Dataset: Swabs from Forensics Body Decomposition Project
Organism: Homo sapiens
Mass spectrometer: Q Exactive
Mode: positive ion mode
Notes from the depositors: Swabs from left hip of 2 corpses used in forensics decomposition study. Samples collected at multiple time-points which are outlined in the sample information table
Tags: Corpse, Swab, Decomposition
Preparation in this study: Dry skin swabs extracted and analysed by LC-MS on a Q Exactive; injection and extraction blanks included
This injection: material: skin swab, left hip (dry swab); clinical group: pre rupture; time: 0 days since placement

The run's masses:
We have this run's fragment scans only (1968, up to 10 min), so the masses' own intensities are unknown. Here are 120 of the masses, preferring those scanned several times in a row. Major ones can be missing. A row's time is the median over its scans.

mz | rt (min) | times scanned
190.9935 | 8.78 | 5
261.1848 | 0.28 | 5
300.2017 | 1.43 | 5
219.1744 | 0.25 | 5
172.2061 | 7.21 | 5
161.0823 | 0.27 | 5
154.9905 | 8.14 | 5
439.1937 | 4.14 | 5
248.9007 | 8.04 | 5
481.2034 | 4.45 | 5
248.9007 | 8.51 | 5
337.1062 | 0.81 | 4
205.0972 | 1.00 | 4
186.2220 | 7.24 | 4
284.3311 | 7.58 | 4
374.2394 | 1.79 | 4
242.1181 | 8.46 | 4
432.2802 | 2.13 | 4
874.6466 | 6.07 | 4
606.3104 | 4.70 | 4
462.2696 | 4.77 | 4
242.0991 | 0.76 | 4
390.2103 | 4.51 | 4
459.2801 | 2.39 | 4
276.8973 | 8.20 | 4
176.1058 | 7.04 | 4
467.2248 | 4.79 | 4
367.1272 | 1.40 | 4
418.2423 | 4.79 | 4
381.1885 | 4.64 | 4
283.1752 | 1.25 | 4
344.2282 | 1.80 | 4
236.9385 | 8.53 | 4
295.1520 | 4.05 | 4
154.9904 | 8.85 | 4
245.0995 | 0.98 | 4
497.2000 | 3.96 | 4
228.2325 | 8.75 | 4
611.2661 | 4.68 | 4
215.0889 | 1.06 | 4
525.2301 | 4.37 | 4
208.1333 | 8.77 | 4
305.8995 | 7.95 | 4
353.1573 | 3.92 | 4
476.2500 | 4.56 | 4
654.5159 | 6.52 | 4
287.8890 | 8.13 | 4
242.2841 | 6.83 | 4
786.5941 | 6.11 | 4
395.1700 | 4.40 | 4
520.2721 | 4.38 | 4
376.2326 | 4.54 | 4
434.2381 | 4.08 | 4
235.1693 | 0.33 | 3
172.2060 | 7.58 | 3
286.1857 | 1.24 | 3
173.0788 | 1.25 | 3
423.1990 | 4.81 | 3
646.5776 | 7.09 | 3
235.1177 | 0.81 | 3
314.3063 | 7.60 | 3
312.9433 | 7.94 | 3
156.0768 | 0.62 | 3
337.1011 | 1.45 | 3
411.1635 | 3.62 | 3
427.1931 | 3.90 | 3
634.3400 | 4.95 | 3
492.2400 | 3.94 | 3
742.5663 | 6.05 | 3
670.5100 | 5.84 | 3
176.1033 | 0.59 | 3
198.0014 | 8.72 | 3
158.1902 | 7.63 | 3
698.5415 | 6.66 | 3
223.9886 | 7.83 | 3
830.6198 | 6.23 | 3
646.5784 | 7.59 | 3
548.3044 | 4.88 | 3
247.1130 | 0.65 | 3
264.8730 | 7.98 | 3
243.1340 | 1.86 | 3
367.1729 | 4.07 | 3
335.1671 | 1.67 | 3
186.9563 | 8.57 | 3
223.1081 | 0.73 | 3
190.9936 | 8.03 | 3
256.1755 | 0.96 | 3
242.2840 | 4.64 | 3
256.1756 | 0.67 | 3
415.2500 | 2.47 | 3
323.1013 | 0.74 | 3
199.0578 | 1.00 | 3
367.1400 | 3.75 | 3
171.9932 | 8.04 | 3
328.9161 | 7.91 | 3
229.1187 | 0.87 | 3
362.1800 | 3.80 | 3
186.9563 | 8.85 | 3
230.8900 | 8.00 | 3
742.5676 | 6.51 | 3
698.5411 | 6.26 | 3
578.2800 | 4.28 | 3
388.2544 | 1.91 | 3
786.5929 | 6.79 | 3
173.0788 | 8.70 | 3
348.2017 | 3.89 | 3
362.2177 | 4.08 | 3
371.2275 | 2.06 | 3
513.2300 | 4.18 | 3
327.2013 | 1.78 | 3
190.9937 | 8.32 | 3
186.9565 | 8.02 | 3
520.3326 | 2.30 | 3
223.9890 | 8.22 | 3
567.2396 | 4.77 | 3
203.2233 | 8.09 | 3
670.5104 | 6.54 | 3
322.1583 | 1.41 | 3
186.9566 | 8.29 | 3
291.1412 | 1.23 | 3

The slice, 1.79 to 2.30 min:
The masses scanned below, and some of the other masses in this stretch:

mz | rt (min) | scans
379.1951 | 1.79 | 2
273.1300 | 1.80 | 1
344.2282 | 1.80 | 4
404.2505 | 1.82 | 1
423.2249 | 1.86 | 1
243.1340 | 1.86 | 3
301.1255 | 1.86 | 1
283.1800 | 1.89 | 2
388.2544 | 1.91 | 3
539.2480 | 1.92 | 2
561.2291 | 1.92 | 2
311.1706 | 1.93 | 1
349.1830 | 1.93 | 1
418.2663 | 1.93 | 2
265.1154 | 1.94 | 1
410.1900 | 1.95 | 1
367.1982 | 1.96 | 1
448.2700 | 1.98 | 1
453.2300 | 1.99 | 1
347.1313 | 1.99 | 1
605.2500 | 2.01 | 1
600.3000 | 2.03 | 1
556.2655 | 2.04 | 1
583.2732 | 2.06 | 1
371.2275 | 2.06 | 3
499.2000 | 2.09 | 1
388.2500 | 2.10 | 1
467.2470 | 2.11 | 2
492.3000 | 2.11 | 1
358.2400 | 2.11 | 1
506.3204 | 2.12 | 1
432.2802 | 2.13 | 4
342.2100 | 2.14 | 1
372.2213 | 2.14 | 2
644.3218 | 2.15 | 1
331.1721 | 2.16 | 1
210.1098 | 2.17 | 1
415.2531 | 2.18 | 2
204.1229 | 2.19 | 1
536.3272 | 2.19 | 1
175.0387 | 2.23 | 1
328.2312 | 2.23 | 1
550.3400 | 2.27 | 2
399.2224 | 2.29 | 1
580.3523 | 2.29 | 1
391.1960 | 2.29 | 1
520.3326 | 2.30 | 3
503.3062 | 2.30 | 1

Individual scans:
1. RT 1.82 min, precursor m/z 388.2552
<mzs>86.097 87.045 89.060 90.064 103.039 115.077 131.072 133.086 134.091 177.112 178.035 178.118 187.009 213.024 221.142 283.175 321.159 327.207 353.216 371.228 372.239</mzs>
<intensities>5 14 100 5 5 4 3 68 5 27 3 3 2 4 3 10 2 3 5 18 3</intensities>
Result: Likely Octaethylene glycol, OCCOCCOCCOCCOCCOCCOCCOCCO (C16H34O9, [M+NH4]+). Class: Organooxygen compounds.
Peak assignments:
- m/z 87.045 C4H7O2+
- m/z 89.060 C4H9O2+ (*CCOCCO)
- m/z 103.039 C4H7O3+
- m/z 283.175 C12H27O7+ (*OCCOCCOCCOCCOCCOCCO)
- m/z 353.216 C16H33O8+ (H2O + NH3 lost)
- m/z 371.228 C16H35O9+ (NH3 lost)
Candidates for C16H34O9 [M+NH4]+, with the chance of each:
- Octaethylene glycol, OCCOCCOCCOCCOCCOCCOCCOCCO: 0.87
- something else: 0.13

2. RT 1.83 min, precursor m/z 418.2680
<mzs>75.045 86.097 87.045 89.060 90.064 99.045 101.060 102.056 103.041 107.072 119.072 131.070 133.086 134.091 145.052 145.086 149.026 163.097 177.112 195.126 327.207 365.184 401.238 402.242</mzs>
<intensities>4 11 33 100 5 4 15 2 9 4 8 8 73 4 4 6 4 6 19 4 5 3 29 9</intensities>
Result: Best ion formula, uncertain: C17H40NO10+. This scan alone may not settle the call.
Peak assignments:
- m/z 87.045 C4H7O2+
- m/z 89.060 C4H9O2+
- m/z 101.060 C5H9O2+
- m/z 131.070 C6H11O3+
- m/z 145.086 C7H13O3+
- m/z 163.097 C7H15O4+
- m/z 401.238 C17H37O10+ (NH3 lost)

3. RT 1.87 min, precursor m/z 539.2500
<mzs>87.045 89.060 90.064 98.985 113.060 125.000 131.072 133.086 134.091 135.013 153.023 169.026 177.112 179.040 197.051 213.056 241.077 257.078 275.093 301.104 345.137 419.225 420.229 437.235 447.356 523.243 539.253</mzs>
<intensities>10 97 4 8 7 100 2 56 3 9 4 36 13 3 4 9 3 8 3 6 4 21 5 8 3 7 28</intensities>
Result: Ion C20H44O14P+, likely [M+H]+ of C20H43O14P; structure open. Class: Organic phosphoric acids and derivatives.
Peak assignments:
- m/z 87.045 C4H7O2+
- m/z 89.060 C4H9O2+
- m/z 98.985 H4O4P+
- m/z 113.060 C6H9O2+
- m/z 125.000 C2H6O4P+
- m/z 169.026 C4H10O5P+
- m/z 213.056 C13H9O3+
- m/z 257.078 C8H18O7P+
- m/z 301.104 C10H22O8P+
- m/z 539.253 precursor
Candidates for C20H43O14P [M+H]+, with the chance of each:
- O=P(O)(O)OCCOCCOCCOCCOCCOCCOCCOCCOCCOCCO (in silico): 0.09
- O=P(O)(OCCOCCOCCOCCOCCO)OCCOCCOCCOCCOCCO (in silico): 0.08
- something else: 0.83

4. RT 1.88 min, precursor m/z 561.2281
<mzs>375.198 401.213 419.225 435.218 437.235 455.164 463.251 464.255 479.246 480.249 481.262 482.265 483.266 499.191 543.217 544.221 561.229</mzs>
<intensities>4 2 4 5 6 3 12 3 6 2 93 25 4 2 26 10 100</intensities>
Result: Comes out with scan 3, and together they fit one molecule, C20H43O14P, as [M+H]+ there and [M+Na]+ here. The ion is then C20H43NaO14P+.
Peak assignments:
- m/z 435.218 C18H36NaO10+ (C2H7O4P lost)
- m/z 437.235 C18H38NaO10+ (C2H5O4P lost)
- m/z 463.251 C20H40NaO10+ (H3PO4 lost)
- m/z 479.246 C20H40NaO11+ (H3O3P lost)
- m/z 481.262 C20H42NaO11+ (HPO3 lost)
- m/z 543.217 C20H41NaO13P+ (H2O lost)
- m/z 561.229 precursor
Candidates for C20H43O14P [M+Na]+, with the chance of each:
- O=P(O)(O)OCCOCCOCCOCCOCCOCCOCCOCCOCCOCCO (in silico): 0.16
- something else: 0.84

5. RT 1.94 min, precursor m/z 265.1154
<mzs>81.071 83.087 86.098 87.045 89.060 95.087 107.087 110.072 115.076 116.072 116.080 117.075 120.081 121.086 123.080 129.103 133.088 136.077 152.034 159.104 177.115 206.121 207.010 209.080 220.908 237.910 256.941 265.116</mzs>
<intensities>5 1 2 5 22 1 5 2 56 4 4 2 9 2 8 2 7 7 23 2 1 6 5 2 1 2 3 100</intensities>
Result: Ion C11H18N2NaO4+, likely [M+Na]+ of C11H18N2O4; structure open. Class: Carboxylic acids and derivatives. Another ion of the same compound would help confirm this.
Peak assignments:
- m/z 89.060 C4H9O2+ (C7H9N2NaO2 lost)
- m/z 115.076 C6H11O2+ (C5H7N2NaO2 lost)
- m/z 120.081 C8H10N+ (C3H8NNaO4 lost)
- m/z 123.080 C8H11O+ (C3H7N2NaO3 lost)
- m/z 152.034 C7H6NO3+
- m/z 265.116 precursor

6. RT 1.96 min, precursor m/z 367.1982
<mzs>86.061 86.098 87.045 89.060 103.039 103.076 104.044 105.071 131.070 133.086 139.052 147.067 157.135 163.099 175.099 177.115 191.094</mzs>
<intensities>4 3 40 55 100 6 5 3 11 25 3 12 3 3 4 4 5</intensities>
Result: Ion C16H31O9+, likely [M+H]+ of C16H30O9; structure open.
Peak assignments:
- m/z 89.060 C4H9O2+
- m/z 103.039 C4H7O3+
- m/z 103.076 C5H11O2+
- m/z 131.070 C6H11O3+
Candidates for C16H30O9 [M+H]+, with the chance of each:
- O=C1COCCOCCOCCOCCOCCOCCOCCO1 (in silico): 0.17
- something else: 0.83

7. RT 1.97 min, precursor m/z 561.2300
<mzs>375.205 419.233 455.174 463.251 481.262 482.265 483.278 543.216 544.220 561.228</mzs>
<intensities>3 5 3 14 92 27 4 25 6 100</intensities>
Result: Elutes with scan 3, and together they fit one molecule, C20H43O14P, as [M+H]+ there and [M+Na]+ here. That would make the ion C20H43NaO14P+.
Peak assignments:
- m/z 463.251 C20H40NaO10+ (H3PO4 lost)
- m/z 481.262 C20H42NaO11+ (HPO3 lost)
- m/z 543.216 C20H41NaO13P+ (H2O lost)
- m/z 561.228 precursor
Candidates for C20H43O14P [M+Na]+, with the chance of each:
- O=P(O)(O)OCCOCCOCCOCCOCCOCCOCCOCCOCCOCCO (in silico): 0.16
- something else: 0.84

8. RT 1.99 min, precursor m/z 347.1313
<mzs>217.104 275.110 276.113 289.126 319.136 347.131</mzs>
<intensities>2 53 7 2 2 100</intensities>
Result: Ion C13H24NaO9+, likely [M+Na]+ of C13H24O9; structure open. Class: Carboxylic acids and derivatives.
Peak assignments:
- m/z 275.110 C10H20NaO7+ (C3H4O2 lost)
- m/z 289.126 C11H22NaO7+ (C2H2O2 lost)
- m/z 347.131 precursor
Candidates for C13H24O9 [M+Na]+, with the chance of each:
- CC(OCCOCCOCCOCCOCC(=O)O)C(=O)O (in silico): 0.06
- COC(=O)COCCOCCOCCOCCOCC(=O)O: 0.04
- something else: 0.90

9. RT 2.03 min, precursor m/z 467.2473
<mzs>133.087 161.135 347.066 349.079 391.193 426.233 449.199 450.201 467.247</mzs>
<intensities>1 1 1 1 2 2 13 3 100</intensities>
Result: The ion is C19H40NaO11+. Another ion of the same compound would help confirm this.

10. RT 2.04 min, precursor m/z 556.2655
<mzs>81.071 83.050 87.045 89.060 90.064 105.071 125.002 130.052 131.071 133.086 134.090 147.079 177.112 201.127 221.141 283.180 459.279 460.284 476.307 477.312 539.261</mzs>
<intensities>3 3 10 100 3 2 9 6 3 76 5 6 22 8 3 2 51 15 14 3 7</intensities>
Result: [M+NH4]+ of C20H42O14S; best candidate, uncertain: O=S(=O)(O)OCCOCCOCCOCCOCCOCCOCCOCCOCCOCCO. Class: Organic sulfuric acids and derivatives.
Peak assignments:
- m/z 87.045 C4H7O2+
- m/z 89.060 C4H9O2+
- m/z 201.127 C14H17O+
- m/z 459.279 C20H43O11+ (H3NO3S lost)
Candidates for C20H42O14S [M+NH4]+, with the chance of each:
- O=S(=O)(O)OCCOCCOCCOCCOCCOCCOCCOCCOCCOCCO: 0.63
- something else: 0.37

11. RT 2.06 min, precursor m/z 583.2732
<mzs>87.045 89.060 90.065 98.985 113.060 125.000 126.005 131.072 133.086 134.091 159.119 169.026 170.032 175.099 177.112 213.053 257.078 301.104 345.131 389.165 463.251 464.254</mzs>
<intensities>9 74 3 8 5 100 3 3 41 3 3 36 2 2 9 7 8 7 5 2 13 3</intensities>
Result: Ion C22H48O15P+, likely [M+H]+ of C22H47O15P; structure open. Class: Organic phosphoric acids and derivatives.
Peak assignments:
- m/z 87.045 C4H7O2+
- m/z 89.060 C4H9O2+
- m/z 98.985 H4O4P+
- m/z 113.060 C6H9O2+
- m/z 125.000 C2H6O4P+
- m/z 169.026 C4H10O5P+
- m/z 213.053 C6H14O6P+
- m/z 257.078 C8H18O7P+
- m/z 301.104 C10H22O8P+
- m/z 345.131 C12H26O9P+
Candidates for C22H47O15P [M+H]+, with the chance of each:
- O=P(O)(O)OCCOCCOCCOCCOCCOCCOCCOCCOCCOCCOCCO (in silico): 0.20
- something else: 0.80

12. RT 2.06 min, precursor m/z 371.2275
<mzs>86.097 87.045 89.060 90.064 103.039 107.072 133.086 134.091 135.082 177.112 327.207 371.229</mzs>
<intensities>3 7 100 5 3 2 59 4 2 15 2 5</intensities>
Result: Likely Octaethylene glycol, OCCOCCOCCOCCOCCOCCOCCOCCO (C16H34O9, [M+H]+). Class: Organooxygen compounds.
Peak assignments:
- m/z 89.060 C4H9O2+ (*CCOCCO)
- m/z 371.229 precursor
Candidates for C16H34O9 [M+H]+, with the chance of each:
- Octaethylene glycol, OCCOCCOCCOCCOCCOCCOCCOCCO: 0.76
- something else: 0.24

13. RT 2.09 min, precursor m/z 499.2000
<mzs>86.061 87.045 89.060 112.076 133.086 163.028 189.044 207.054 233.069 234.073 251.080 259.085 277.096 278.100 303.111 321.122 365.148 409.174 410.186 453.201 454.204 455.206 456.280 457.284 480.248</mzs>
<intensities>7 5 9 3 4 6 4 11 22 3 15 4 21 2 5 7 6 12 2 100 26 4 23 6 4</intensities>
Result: Low-mass fragments fit 89.060 C4H9O2+, 86.061 C4H8NO+.

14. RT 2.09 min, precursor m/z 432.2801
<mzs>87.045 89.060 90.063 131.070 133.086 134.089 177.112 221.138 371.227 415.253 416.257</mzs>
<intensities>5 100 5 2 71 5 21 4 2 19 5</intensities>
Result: Likely Nonaethylene glycol, OCCOCCOCCOCCOCCOCCOCCOCCOCCO (C18H38O10, [M+NH4]+).
Peak assignments:
- m/z 87.045 C4H7O2+
- m/z 89.060 C4H9O2+ (*CCOCCO)
- m/z 415.253 C18H39O10+ (NH3 lost)
Candidates for C18H38O10 [M+NH4]+, with the chance of each:
- Nonaethylene glycol, OCCOCCOCCOCCOCCOCCOCCOCCOCCO: 0.88
- something else: 0.12

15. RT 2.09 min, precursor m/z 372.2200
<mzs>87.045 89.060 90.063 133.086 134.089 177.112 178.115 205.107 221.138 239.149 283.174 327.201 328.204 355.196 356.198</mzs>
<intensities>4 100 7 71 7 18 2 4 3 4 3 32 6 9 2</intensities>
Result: Ion C15H34NO9+, likely [M+NH4]+ of C15H30O9; structure open. Class: Carboxylic acids and derivatives.
Peak assignments:
- m/z 89.060 C4H9O2+
- m/z 239.149 C10H23O6+ (C5H11NO3 lost)
- m/z 327.201 C14H31O8+ (CH3NO lost)
- m/z 355.196 C15H31O9+ (NH3 lost)
Candidates for C15H30O9 [M+NH4]+, with the chance of each:
- O=C(O)CCOCCOCCOCCOCCOCCOCCO: 0.43
- COC(=O)COCCOCCOCCOCCOCCOCCO: 0.09
- something else: 0.48

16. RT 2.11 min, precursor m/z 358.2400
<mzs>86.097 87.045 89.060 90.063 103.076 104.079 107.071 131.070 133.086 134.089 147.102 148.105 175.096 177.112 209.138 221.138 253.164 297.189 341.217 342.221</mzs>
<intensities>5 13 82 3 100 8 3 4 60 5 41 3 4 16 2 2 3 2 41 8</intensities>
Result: Low-mass fragments fit 89.060 C4H9O2+, 87.045 C4H7O2+.

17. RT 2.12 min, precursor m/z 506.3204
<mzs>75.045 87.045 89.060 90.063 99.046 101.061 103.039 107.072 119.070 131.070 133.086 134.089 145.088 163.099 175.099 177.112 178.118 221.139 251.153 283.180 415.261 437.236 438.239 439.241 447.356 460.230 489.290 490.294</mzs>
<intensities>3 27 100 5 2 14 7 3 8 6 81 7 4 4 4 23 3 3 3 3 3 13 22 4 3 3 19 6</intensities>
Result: Ion C21H48NO12+, likely [M+NH4]+ of C21H44O12; structure open.
Peak assignments:
- m/z 87.045 C4H7O2+
- m/z 89.060 C4H9O2+
- m/z 103.039 C4H7O3+
- m/z 119.070 C5H11O3+
- m/z 131.070 C6H11O3+
- m/z 489.290 C21H45O12+ (NH3 lost)
Candidates for C21H44O12 [M+NH4]+, with the chance of each:
- OCCOCCOCCOCCOCCOCC(O)COCCOCCOCCOCCO (in silico): 0.06
- OCCOCCOCCOCCOCCOCCOCC(O)COCCOCCOCCO (in silico): 0.06
- something else: 0.88

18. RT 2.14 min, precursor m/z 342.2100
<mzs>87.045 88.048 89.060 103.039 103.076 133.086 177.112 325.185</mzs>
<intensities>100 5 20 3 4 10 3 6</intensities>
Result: Ion C14H32NO8+, likely [M+NH4]+ of C14H28O8; structure open.
Peak assignments:
- m/z 87.045 C4H7O2+
- m/z 89.060 C4H9O2+
- m/z 325.185 C14H29O8+ (NH3 lost)
Candidates for C14H28O8 [M+NH4]+, with the chance of each:
- formylmethyl hexaethylene glycol, O=CCOCCOCCOCCOCCOCCOCCO: 0.07
- 1,4,7,10,13,16-hexaoxacycloicosane-18,19-diol, OC1COCCOCCOCCOCCOCCOCC1O: 0.04
- CC(=O)OCCOCCOCCOCCOCCOCCO (in silico): 0.03
- something else: 0.86

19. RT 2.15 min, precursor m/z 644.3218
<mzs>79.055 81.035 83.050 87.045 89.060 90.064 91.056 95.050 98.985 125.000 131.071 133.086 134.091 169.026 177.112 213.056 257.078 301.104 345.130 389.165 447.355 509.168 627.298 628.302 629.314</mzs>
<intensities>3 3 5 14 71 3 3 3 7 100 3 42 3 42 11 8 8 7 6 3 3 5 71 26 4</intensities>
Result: Ion C24H55NO16P+, likely [M+NH4]+ of C24H51O16P; structure open.
Peak assignments:
- m/z 83.050 C5H7O+
- m/z 89.060 C4H9O2+
- m/z 98.985 H4O4P+
- m/z 125.000 C2H6O4P+
- m/z 169.026 C4H10O5P+
- m/z 213.056 C13H9O3+
- m/z 257.078 C8H18O7P+
- m/z 301.104 C10H22O8P+
- m/z 345.130 C12H26O9P+
- m/z 627.298 C24H52O16P+ (NH3 lost)
Candidates for C24H51O16P [M+NH4]+, with the chance of each:
- O=P(O)(O)OCCOCCOCCOCCOCCOCCOCCOCCOCCOCCOCCOCCO (in silico): 0.06
- O=P(O)(OCCOCCOCCOCCOCCOCCO)OCCOCCOCCOCCOCCOCCO (in silico): 0.04
- something else: 0.90

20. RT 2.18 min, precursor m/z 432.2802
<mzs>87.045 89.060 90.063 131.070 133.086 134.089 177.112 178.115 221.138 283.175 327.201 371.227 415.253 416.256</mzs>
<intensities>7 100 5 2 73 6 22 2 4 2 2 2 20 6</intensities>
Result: Likely Nonaethylene glycol, OCCOCCOCCOCCOCCOCCOCCOCCOCCO (C18H38O10, [M+NH4]+). Class: Organooxygen compounds.
Peak assignments:
- m/z 87.045 C4H7O2+
- m/z 89.060 C4H9O2+ (*CCOCCO)
- m/z 415.253 C18H39O10+ (NH3 lost)
Candidates for C18H38O10 [M+NH4]+, with the chance of each:
- Nonaethylene glycol, OCCOCCOCCOCCOCCOCCOCCOCCOCCO: 0.88
- something else: 0.12

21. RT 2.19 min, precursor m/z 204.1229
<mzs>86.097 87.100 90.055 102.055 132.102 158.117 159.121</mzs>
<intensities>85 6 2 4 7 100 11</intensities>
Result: The ion is C9H18NO4+. Class: Carboxylic acids and derivatives.
Peak assignments:
- m/z 86.097 C5H12N+ (C4H6O4 lost)
- m/z 132.102 C6H14NO2+ (C3H4O2 lost)
- m/z 158.117 C8H16NO2+ (CH2O2 lost)

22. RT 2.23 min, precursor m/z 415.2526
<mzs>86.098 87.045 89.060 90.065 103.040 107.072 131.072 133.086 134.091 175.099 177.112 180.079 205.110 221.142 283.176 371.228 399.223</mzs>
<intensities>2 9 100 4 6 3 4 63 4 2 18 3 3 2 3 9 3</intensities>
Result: Comes out with scan 14, and the two masses fit one molecule, C18H38O10, as [M+NH4]+ there and [M+H]+ here. [M+H]+, C18H38O10, OCCOCCOCCOCCOCCOCCOCCOCCOCCO, Nonaethylene glycol [level 2].
Peak assignments:
- m/z 87.045 C4H7O2+
- m/z 89.060 C4H9O2+ (*CCOCCO)
- m/z 283.176 C12H27O7+ (*OCCOCCOCCOCCOCCOCCO)
- m/z 371.228 C16H35O9+ (C2H4O lost)

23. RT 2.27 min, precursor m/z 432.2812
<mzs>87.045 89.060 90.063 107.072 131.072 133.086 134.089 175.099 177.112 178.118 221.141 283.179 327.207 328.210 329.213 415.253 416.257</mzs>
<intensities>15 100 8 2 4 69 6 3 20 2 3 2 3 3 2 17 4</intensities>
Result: Likely Nonaethylene glycol, OCCOCCOCCOCCOCCOCCOCCOCCOCCO (C18H38O10, [M+NH4]+). Class: Organooxygen compounds.
Peak assignments:
- m/z 87.045 C4H7O2+
- m/z 89.060 C4H9O2+ (*CCOCCO)
- m/z 415.253 C18H39O10+ (NH3 lost)
Candidates for C18H38O10 [M+NH4]+, with the chance of each:
- Nonaethylene glycol, OCCOCCOCCOCCOCCOCCOCCOCCOCCO: 0.87
- something else: 0.13

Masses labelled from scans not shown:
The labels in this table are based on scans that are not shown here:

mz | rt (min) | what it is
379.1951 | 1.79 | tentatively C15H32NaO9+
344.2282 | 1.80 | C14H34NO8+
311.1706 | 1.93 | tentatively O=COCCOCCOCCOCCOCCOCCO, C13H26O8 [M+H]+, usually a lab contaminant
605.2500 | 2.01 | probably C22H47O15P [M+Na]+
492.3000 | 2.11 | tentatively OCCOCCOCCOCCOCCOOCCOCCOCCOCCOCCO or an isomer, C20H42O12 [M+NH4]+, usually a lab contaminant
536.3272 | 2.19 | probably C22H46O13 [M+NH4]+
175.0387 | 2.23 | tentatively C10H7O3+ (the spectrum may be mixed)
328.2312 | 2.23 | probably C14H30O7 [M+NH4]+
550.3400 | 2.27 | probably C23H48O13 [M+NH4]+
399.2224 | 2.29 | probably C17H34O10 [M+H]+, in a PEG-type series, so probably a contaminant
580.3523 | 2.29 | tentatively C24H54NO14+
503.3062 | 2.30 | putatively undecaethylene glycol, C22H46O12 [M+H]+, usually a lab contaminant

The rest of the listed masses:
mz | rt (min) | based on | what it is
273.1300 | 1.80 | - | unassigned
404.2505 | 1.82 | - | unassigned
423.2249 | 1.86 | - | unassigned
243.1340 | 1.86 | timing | probably [M+H]+ of the molecule that gives 265.1154 (C11H18N2O4)
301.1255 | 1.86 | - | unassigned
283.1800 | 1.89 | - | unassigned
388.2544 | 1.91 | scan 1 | likely Octaethylene glycol, C16H34O9 [M+NH4]+, usually a lab contaminant
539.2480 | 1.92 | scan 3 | probably C20H43O14P [M+H]+, in a PEG-type series, so probably a contaminant
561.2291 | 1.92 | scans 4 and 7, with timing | probably [M+Na]+ of the molecule that gives 539.2480 (C20H43O14P), in a PEG-type series, so probably a contaminant
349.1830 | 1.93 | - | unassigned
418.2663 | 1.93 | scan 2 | tentatively C17H40NO10+
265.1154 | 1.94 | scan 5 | probably C11H18N2O4 [M+Na]+
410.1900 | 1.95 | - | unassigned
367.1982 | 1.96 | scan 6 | probably C16H30O9 [M+H]+
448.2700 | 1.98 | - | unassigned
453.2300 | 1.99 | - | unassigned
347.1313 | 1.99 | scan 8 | probably C13H24O9 [M+Na]+
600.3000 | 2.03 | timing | probably [M+NH4]+ of the molecule that gives 583.2732 (C22H47O15P), in a PEG-type series, so probably a contaminant
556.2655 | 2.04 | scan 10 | tentatively O=S(=O)(O)OCCOCCOCCOCCOCCOCCOCCOCCOCCOCCO, C20H42O14S [M+NH4]+, usually a lab contaminant
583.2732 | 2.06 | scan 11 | probably C22H47O15P [M+H]+, in a PEG-type series, so probably a contaminant
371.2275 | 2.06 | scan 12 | likely Octaethylene glycol, C16H34O9 [M+H]+, usually a lab contaminant
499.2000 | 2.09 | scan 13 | unassigned
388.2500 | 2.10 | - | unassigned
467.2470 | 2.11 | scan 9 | probably C19H40NaO11+
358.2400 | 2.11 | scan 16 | unassigned
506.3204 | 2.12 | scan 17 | probably C21H44O12 [M+NH4]+
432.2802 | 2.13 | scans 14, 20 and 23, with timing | probably [M+NH4]+ of the molecule that gives 415.2531 (putatively Nonaethylene glycol), usually a lab contaminant
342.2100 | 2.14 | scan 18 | probably C14H28O8 [M+NH4]+
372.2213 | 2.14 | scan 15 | probably C15H30O9 [M+NH4]+, in a PEG-type series, so probably a contaminant
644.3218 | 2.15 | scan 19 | probably C24H51O16P [M+NH4]+
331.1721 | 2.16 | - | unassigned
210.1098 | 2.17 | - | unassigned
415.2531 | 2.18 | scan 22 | putatively Nonaethylene glycol, C18H38O10 [M+H]+, usually a lab contaminant
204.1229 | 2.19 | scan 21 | C9H18NO4+
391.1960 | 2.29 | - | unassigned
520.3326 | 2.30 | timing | probably [M+NH4]+ of the molecule that gives 503.3062 (putatively undecaethylene glycol), usually a lab contaminant

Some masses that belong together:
- At 1.92 min, 2 masses probably come from one molecule, C20H43O14P, in a PEG-type series, so probably a contaminant: 539.2480 [M+H]+ and 561.2291 [M+Na]+.
- At 1.94 min, 2 masses probably come from one molecule, C11H18N2O4: 265.1154 [M+Na]+ and 243.1340 [M+H]+.
- At 2.06 min, 2 masses probably come from one molecule, C22H47O15P, in a PEG-type series, so probably a contaminant: 583.2732 [M+H]+ and 600.3000 [M+NH4]+.
- At 2.18 min, 2 masses probably come from one molecule, putatively Nonaethylene glycol (C18H38O10), usually a lab contaminant: 415.2531 [M+H]+ and 432.2802 [M+NH4]+.
- At 2.30 min, 2 masses probably come from one molecule, putatively undecaethylene glycol (C22H46O12), usually a lab contaminant: 503.3062 [M+H]+ and 520.3326 [M+NH4]+.